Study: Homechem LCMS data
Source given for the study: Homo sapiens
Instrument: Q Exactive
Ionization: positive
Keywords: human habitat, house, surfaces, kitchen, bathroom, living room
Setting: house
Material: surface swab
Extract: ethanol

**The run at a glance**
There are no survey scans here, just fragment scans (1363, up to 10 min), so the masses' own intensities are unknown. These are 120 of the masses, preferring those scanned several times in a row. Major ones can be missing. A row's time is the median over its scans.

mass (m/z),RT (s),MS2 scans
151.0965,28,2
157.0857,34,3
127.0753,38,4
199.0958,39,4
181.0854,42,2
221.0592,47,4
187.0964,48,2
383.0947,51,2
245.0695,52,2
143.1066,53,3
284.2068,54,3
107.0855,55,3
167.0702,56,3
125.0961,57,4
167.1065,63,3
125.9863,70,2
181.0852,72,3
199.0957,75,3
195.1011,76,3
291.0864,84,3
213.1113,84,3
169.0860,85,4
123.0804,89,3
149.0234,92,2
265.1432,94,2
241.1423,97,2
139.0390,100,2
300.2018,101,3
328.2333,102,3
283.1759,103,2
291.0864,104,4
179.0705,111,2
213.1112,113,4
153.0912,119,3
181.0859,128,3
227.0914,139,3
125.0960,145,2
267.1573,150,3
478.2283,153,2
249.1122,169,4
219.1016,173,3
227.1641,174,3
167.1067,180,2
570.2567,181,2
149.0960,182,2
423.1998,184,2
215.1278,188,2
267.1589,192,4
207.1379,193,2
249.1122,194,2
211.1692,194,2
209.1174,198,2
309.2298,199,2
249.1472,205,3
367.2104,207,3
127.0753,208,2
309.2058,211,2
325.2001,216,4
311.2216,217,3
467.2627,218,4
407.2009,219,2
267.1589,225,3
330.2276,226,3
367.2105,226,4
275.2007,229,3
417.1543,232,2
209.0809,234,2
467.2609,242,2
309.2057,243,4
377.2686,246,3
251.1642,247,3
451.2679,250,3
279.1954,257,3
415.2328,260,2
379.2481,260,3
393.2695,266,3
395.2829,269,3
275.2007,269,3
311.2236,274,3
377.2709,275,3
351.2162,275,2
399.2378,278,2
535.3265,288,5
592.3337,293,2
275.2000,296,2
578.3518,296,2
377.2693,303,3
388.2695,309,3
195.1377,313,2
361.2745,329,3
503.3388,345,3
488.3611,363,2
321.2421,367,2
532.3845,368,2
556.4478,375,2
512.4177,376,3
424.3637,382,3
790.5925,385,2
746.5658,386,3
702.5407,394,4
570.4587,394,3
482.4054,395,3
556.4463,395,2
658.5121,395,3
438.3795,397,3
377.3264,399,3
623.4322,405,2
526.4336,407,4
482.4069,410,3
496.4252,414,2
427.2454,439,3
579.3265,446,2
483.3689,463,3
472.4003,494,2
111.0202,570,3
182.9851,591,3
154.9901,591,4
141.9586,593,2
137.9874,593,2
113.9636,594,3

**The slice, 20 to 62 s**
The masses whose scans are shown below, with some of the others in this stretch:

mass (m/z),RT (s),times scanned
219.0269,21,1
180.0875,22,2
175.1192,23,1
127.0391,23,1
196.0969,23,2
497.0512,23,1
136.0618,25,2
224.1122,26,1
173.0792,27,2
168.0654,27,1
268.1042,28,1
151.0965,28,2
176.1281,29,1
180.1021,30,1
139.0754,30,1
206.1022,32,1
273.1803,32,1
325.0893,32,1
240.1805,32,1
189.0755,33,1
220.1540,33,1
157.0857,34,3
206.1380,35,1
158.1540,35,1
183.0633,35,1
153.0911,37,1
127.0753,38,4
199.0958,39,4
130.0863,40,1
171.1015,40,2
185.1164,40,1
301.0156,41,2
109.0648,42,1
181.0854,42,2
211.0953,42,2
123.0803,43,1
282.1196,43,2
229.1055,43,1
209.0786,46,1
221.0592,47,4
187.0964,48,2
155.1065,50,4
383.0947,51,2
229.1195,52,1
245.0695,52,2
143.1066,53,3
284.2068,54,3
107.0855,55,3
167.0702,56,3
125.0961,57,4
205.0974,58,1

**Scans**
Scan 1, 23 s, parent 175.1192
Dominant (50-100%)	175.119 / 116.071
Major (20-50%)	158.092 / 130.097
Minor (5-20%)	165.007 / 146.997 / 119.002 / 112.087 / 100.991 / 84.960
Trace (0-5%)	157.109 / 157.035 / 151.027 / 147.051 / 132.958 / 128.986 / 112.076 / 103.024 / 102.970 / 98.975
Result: Tentatively Arginine, NC(N)=NCCCC(N)C(=O)O or a related isomer (C6H14N4O2, [M+H]+). This scan alone may not settle the call.
Chance of each structure for C6H14N4O2 [M+H]+: Arginine, NC(N)=NCCCC(N)C(=O)O 0.44; other 0.56
Annotated peaks: 112.087 = C5H10N3+ (loss of CH5NO2); 116.071 = C5H10NO2+ (loss of CH5N3); 130.097 = C5H12N3O+ (loss of CH3NO); 157.109 = C6H13N4O+ (loss of H2O); 158.092 = C6H12N3O2+ (loss of NH3); 175.119 = precursor

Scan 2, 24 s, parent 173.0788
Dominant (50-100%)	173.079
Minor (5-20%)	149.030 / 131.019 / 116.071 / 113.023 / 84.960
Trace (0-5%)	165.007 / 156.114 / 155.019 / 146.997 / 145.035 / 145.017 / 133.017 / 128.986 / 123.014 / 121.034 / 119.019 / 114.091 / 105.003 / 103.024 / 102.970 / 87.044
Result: Best ion formula, uncertain: C6H14NaO4+. Another ion of the same compound would help confirm this.

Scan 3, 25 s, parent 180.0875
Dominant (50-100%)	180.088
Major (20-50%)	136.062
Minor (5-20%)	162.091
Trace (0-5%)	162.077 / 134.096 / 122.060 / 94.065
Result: Best ion formula, uncertain: C7H10N5O+.
Chance of each structure for C7H9N5O [M+H]+: 2-(6-aminopurin-9-yl)ethanol, Nc1ncnc2c1ncn2CCO 0.29; 2-(6-imino-7H-purin-1-yl)ethanol, N=c1c2[nH]cnc2ncn1CCO 0.11; other 0.60
Annotated peaks: 136.062 = C5H6N5+ (loss of C2H4O); 162.077 = C7H8N5+ (loss of H2O); 180.088 = precursor

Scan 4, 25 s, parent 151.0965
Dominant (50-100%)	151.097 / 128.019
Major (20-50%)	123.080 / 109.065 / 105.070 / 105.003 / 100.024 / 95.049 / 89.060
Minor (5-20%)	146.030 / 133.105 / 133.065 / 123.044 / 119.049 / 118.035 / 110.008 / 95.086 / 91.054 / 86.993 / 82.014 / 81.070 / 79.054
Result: Likely formula C6H14O4 ([M+H]+, ion C6H15O4+). Some main peaks are unassigned, so the spectrum may be mixed.

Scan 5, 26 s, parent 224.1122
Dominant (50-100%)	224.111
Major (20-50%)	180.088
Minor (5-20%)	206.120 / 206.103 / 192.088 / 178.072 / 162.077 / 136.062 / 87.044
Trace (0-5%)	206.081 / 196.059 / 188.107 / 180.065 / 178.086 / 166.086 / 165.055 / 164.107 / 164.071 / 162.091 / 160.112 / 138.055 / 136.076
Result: By mass alone: 164.107 C10H14NO+, 162.077 C7H8N5+, 160.112 C11H14N+, 136.076 C8H10NO+, 87.044 C4H7O2+.

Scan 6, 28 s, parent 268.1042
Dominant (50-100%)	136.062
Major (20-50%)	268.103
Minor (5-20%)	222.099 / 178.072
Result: Tentatively Adenosine, Nc1ncnc2c1ncn2C1OC(CO)C(O)C1O (C10H13N5O4, [M+H]+).
Chance of each structure for C10H13N5O4 [M+H]+: Adenosine, Nc1ncnc2c1ncn2C1OC(CO)C(O)C1O 0.68; other 0.32
Annotated peaks: 136.062 = C5H6N5+; 178.072 = C7H8N5O+ (loss of C3H6O3); 222.099 = C9H12N5O2+ (loss of CH2O2); 268.103 = precursor

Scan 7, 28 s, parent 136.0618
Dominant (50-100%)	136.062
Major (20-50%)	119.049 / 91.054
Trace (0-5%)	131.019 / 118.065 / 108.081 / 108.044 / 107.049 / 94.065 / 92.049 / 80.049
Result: The ion is C5H6N5+.

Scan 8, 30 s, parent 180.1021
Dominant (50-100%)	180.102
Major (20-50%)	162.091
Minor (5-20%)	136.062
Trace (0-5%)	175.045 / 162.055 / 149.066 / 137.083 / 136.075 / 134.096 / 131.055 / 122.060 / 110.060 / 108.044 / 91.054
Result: Likely formula C10H13NO2 ([M+H]+, ion C10H14NO2+).
Chance of each structure for C10H13NO2 [M+H]+: Maltoxazine, O=C1CCC2=C1N1CCCC1OC2 0.06; CC(O)=C1CC(=O)C2=C1CCCN2 0.04; other 0.90
Annotated peaks: 91.054 = C7H7+ (loss of C3H7NO2); 108.044 = C6H6NO+ (loss of C4H8O); 110.060 = C6H8NO+ (loss of C4H6O); 122.060 = C7H8NO+ (loss of C3H6O); 134.096 = C9H12N+ (loss of CH2O2); 136.075 = C8H10NO+ (loss of C2H4O); 137.083 = C8H11NO+•; 162.091 = C10H12NO+ (loss of H2O); 180.102 = precursor

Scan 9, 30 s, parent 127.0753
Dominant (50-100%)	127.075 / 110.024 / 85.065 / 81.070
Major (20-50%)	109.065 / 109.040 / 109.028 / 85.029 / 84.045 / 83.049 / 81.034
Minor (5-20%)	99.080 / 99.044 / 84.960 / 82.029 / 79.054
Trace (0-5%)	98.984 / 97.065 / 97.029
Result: Likely formula C7H10O2 ([M+H]+, ion C7H11O2+).
Chance of each structure for C7H10O2 [M+H]+: 2-(Ethoxymethyl)furan, CCOCc1ccco1 0.44; 5-methylhex-4-ene-2,3-dione, CC(=O)C(=O)C=C(C)C 0.11; 5-methyl-3-oxohex-4-enal, CC(C)=CC(=O)CC=O 0.03; other 0.42
Annotated peaks: 79.054 = C6H7+ (loss of CH4O2); 81.034 = C5H5O+ (loss of C2H6O); 81.070 = C6H9+ (loss of CH2O2); 83.049 = C5H7O+ (loss of C2H4O); 85.029 = C4H5O2+ (loss of C3H6); 85.065 = C5H9O+ (loss of C2H2O); 97.029 = C5H5O2+ (loss of C2H6); 97.065 = C6H9O+ (loss of CH2O); 99.044 = C5H7O2+ (loss of C2H4); 99.080 = C6H11O+ (loss of CO); 109.065 = C7H9O+ (loss of H2O); 127.075 = precursor

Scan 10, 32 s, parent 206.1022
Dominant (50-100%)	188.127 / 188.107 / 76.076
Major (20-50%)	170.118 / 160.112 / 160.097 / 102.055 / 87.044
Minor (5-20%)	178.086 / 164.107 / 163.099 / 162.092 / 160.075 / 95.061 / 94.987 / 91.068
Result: The ion is C8H16NO5+. This scan alone may not settle the call.

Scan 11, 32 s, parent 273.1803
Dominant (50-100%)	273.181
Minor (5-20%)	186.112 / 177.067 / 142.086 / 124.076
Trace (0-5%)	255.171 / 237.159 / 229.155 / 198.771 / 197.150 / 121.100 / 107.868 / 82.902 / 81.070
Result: Neutral losses: 2 H2O to 237.159. By mass alone: 142.086 C7H12NO2+, 124.076 C7H10NO+, 81.070 C6H9+.

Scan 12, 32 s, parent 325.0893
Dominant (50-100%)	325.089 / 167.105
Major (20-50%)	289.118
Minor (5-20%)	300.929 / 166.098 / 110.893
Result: The ion is C13H18NaO8+. Another ion of the same compound would help confirm this.

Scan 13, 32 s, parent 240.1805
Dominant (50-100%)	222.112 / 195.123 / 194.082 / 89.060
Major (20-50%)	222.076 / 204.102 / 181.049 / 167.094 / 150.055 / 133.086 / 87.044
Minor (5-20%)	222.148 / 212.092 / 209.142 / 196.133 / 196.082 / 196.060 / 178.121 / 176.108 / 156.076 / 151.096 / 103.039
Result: Best ion formula, uncertain: C10H26NO5+.

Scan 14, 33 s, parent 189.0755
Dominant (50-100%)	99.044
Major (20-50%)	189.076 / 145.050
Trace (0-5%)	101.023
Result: Best ion formula, uncertain: C8H13O5+.
Annotated peaks: 99.044 = C5H7O2+ (loss of C3H6O3); 101.023 = C4H5O3+ (loss of C4H8O2); 145.050 = C6H9O4+ (loss of C2H4O); 189.076 = precursor

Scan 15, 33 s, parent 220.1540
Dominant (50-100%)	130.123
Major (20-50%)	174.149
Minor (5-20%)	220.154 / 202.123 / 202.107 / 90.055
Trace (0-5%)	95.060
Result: Likely formula C10H21NO4 ([M+H]+, ion C10H22NO4+).
Chance of each structure for C10H21NO4 [M+H]+: CC(C)CC(C(=O)O)N(CCO)CCO (in silico) 0.13; CCC(C)C(C(=O)O)N(CCO)CCO (in silico) 0.04; other 0.83
Annotated peaks: 90.055 = C3H8NO2+; 130.123 = C7H16NO+ (loss of C3H6O3); 174.149 = C9H20NO2+ (loss of CH2O2); 220.154 = precursor

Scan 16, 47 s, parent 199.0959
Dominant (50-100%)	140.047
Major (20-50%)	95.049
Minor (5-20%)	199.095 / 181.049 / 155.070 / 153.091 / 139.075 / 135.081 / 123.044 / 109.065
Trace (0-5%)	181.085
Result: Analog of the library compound (COc1cc(O)c(C(C)=O)cc1OC); mass difference +2.0157, +H2. Formula C10H14O4, [M+H]+. The scaffold is a hypothesis.
Annotated peaks: 95.049 = C6H7O+; 123.044 = C7H7O2+ (loss of C3H8O2); 140.047 = C7H8O3+•; 153.091 = C9H13O2+ (loss of CH2O2); 155.070 = C8H11O3+ (loss of C2H4O); 181.085 = C10H13O3+ (loss of H2O); 199.095 = precursor

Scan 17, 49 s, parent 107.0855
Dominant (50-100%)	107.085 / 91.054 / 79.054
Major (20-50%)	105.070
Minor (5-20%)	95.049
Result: The ion is C8H11+.
Annotated peaks: 79.054 = C6H7+ (loss of C2H4); 91.054 = C7H7+ (loss of CH4); 107.085 = precursor

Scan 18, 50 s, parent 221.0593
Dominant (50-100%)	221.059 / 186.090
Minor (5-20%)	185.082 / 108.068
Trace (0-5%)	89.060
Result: Likely formula C10H9ClN4 ([M+H]+, ion C10H10ClN4+).
Chance of each structure for C10H9ClN4 [M+H]+: 4-N-(6-chloropyridazin-3-yl)benzene-1,4-diamine, Nc1ccc(Nc2ccc(Cl)nn2)cc1 0.29; 4-N-(5-chloropyrimidin-2-yl)benzene-1,4-diamine, Nc1ccc(Nc2ncc(Cl)cn2)cc1 0.04; Nc1ccc(Nc2nccc(Cl)n2)cc1 (in silico) 0.03; other 0.64
Annotated peaks: 185.082 = C10H9N4+ (loss of HCl); 186.090 = C10H10N4+•; 221.059 = precursor

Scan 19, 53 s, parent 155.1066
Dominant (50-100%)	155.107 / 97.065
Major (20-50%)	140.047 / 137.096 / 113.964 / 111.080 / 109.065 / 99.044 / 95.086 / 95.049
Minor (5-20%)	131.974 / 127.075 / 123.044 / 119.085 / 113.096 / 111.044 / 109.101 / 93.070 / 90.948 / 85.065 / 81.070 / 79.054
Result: The ion is C9H15O2+.
Annotated peaks: 79.054 = C6H7+ (loss of C3H8O2); 81.070 = C6H9+ (loss of C3H6O2); 85.065 = C5H9O+ (loss of C4H6O); 93.070 = C7H9+ (loss of C2H6O2); 95.049 = C6H7O+ (loss of C3H8O); 95.086 = C7H11+ (loss of C2H4O2); 97.065 = C6H9O+ (loss of C3H6O); 99.044 = C5H7O2+ (loss of C4H8); 109.065 = C7H9O+ (loss of C2H6O); 109.101 = C8H13+ (loss of CH2O2); 111.044 = C6H7O2+ (loss of C3H8); 111.080 = C7H11O+ (loss of C2H4O); 113.096 = C7H13O+ (loss of C2H2O); 119.085 = C9H11+ (loss of 2 H2O); 127.075 = C7H11O2+ (loss of C2H4); 137.096 = C9H13O+ (loss of H2O); 155.107 = precursor

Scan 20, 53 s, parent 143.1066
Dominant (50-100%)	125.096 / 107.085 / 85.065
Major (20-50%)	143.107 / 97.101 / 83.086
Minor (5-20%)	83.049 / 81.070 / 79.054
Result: Likely formula C8H14O2 ([M+H]+, ion C8H15O2+).
Annotated peaks: 79.054 = C6H7+; 81.070 = C6H9+ (loss of C2H6O2); 83.049 = C5H7O+ (loss of C3H8O); 83.086 = C6H11+ (loss of C2H4O2); 85.065 = C5H9O+ (loss of C3H6O); 97.101 = C7H13+ (loss of CH2O2); 107.085 = C8H11+ (loss of 2 H2O); 125.096 = C8H13O+ (loss of H2O); 143.107 = precursor

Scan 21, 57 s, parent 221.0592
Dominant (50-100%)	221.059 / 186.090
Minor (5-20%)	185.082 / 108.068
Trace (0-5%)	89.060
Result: Likely formula C10H9ClN4 ([M+H]+, ion C10H10ClN4+).
Chance of each structure for C10H9ClN4 [M+H]+: 4-N-(6-chloropyridazin-3-yl)benzene-1,4-diamine, Nc1ccc(Nc2ccc(Cl)nn2)cc1 0.29; 4-N-(5-chloropyrimidin-2-yl)benzene-1,4-diamine, Nc1ccc(Nc2ncc(Cl)cn2)cc1 0.04; Nc1ccc(Nc2nccc(Cl)n2)cc1 (in silico) 0.03; other 0.64
Annotated peaks: 108.068 = C6H8N2+•; 185.082 = C10H9N4+ (loss of HCl); 186.090 = C10H10N4+•; 221.059 = precursor

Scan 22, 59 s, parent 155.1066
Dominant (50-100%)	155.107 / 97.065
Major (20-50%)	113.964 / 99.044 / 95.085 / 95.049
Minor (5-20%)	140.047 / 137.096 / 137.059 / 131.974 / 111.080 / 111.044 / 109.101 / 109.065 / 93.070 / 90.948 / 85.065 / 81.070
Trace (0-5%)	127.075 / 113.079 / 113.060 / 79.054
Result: Likely formula C9H14O2 ([M+H]+, ion C9H15O2+).
Annotated peaks: 79.054 = C6H7+ (loss of C3H8O2); 81.070 = C6H9+ (loss of C3H6O2); 85.065 = C5H9O+ (loss of C4H6O); 93.070 = C7H9+ (loss of C2H6O2); 95.049 = C6H7O+ (loss of C3H8O); 95.085 = C7H11+ (loss of C2H4O2); 97.065 = C6H9O+ (loss of C3H6O); 99.044 = C5H7O2+ (loss of C4H8); 109.065 = C7H9O+ (loss of C2H6O); 109.101 = C8H13+ (loss of CH2O2); 111.044 = C6H7O2+ (loss of C3H8); 111.080 = C7H11O+ (loss of C2H4O); 113.060 = C6H9O2+ (loss of C3H6); 127.075 = C7H11O2+ (loss of C2H4); 137.096 = C9H13O+ (loss of H2O); 155.107 = precursor

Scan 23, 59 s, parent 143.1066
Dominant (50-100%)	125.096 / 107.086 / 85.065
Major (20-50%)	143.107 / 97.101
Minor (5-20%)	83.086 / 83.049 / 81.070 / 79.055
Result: Likely formula C8H14O2 ([M+H]+, ion C8H15O2+).
Annotated peaks: 79.055 = C6H7+; 81.070 = C6H9+ (loss of C2H6O2); 83.049 = C5H7O+ (loss of C3H8O); 83.086 = C6H11+ (loss of C2H4O2); 85.065 = C5H9O+ (loss of C3H6O); 97.101 = C7H13+ (loss of CH2O2); 107.086 = C8H11+ (loss of 2 H2O); 125.096 = C8H13O+ (loss of H2O); 143.107 = precursor

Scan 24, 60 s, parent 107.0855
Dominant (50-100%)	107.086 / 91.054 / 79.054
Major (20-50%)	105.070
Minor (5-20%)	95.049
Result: Comes out with scan 20, and together they fit one molecule, C8H14O2, as [M+H]+ there and [M+H-2H2O]+ here. The ion is then C8H11+.
Annotated peaks: 79.054 = C6H7+ (loss of C2H4); 91.054 = C7H7+ (loss of CH4); 107.086 = precursor

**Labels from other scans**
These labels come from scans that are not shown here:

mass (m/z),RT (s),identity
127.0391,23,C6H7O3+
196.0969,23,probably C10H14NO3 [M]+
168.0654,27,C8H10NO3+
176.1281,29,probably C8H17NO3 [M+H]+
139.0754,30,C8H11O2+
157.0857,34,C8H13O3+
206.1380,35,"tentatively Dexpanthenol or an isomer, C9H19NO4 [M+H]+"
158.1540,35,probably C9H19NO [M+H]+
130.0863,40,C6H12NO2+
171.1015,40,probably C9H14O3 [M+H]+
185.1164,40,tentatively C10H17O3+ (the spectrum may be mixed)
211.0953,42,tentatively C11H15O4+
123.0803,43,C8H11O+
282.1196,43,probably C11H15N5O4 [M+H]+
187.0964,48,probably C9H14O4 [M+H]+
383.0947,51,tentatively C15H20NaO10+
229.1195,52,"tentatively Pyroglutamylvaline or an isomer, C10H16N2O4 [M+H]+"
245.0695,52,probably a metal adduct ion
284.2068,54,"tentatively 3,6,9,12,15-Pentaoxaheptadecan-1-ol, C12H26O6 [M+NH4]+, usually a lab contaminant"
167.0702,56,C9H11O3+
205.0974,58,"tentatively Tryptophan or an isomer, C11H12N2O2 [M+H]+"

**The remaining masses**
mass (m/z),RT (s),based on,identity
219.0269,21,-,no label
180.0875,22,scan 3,tentatively C7H10N5O+
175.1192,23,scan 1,"tentatively Arginine or an isomer, C6H14N4O2 [M+H]+"
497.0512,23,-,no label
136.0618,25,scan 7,probably C5H6N5+
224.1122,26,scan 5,no label
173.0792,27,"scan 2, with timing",probably [M+Na]+ of the molecule that gives 151.0965 (C6H14O4)
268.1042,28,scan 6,"tentatively Adenosine, C10H13N5O4 [M+H]+"
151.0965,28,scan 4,probably C6H14O4 [M+H]+ (the spectrum may be mixed)
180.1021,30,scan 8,probably C10H13NO2 [M+H]+
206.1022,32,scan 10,probably C8H16NO5+
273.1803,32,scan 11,no label
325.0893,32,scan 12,probably C13H18NaO8+
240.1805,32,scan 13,tentatively C10H26NO5+
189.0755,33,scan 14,tentatively C8H13O5+
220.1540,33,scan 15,probably C10H21NO4 [M+H]+
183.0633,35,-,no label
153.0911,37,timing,probably [M+H-H2O]+ of the molecule that gives 171.1015 (C9H14O3)
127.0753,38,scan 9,probably C7H10O2 [M+H]+
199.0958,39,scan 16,probably C10H14O4 [M+H]+
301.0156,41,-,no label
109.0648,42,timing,probably [M+H-H2O]+ of the molecule that gives 127.0753 (C7H10O2)
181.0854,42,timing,probably [M+H-H2O]+ of the molecule that gives 199.0958 (C10H14O4)
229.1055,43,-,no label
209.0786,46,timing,probably [M+Na]+ of the molecule that gives 187.0964 (C9H14O4)
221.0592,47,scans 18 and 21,probably C10H9ClN4 [M+H]+
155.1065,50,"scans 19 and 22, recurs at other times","probably C9H14O2 [M+H]+ (perhaps background, or a peak's tail)"
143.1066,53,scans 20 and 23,probably C8H14O2 [M+H]+
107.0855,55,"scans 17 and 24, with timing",probably [M+H-2H2O]+ of the molecule that gives 143.1066 (C8H14O2)
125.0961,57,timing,probably [M+H-H2O]+ of the molecule that gives 143.1066 (C8H14O2)

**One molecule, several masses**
- At 28 s, 2 masses probably come from one molecule, C6H14O4: 151.0965 [M+H]+ and 173.0792 [M+Na]+.
- At 38 s, 2 masses probably come from one molecule, C7H10O2: 127.0753 [M+H]+ and 109.0648 [M+H-H2O]+.
- At 39 s, 2 masses probably come from one molecule, C10H14O4: 199.0958 [M+H]+ and 181.0854 [M+H-H2O]+.
- At 40 s, 2 masses probably come from one molecule, C9H14O3: 171.1015 [M+H]+ and 153.0911 [M+H-H2O]+.
- At 48 s, 2 masses probably come from one molecule, C9H14O4: 187.0964 [M+H]+ and 209.0786 [M+Na]+.
- At 53 s, 3 masses probably come from one molecule, C8H14O2: 143.1066 [M+H]+, 125.0961 [M+H-H2O]+ and 107.0855 [M+H-2H2O]+.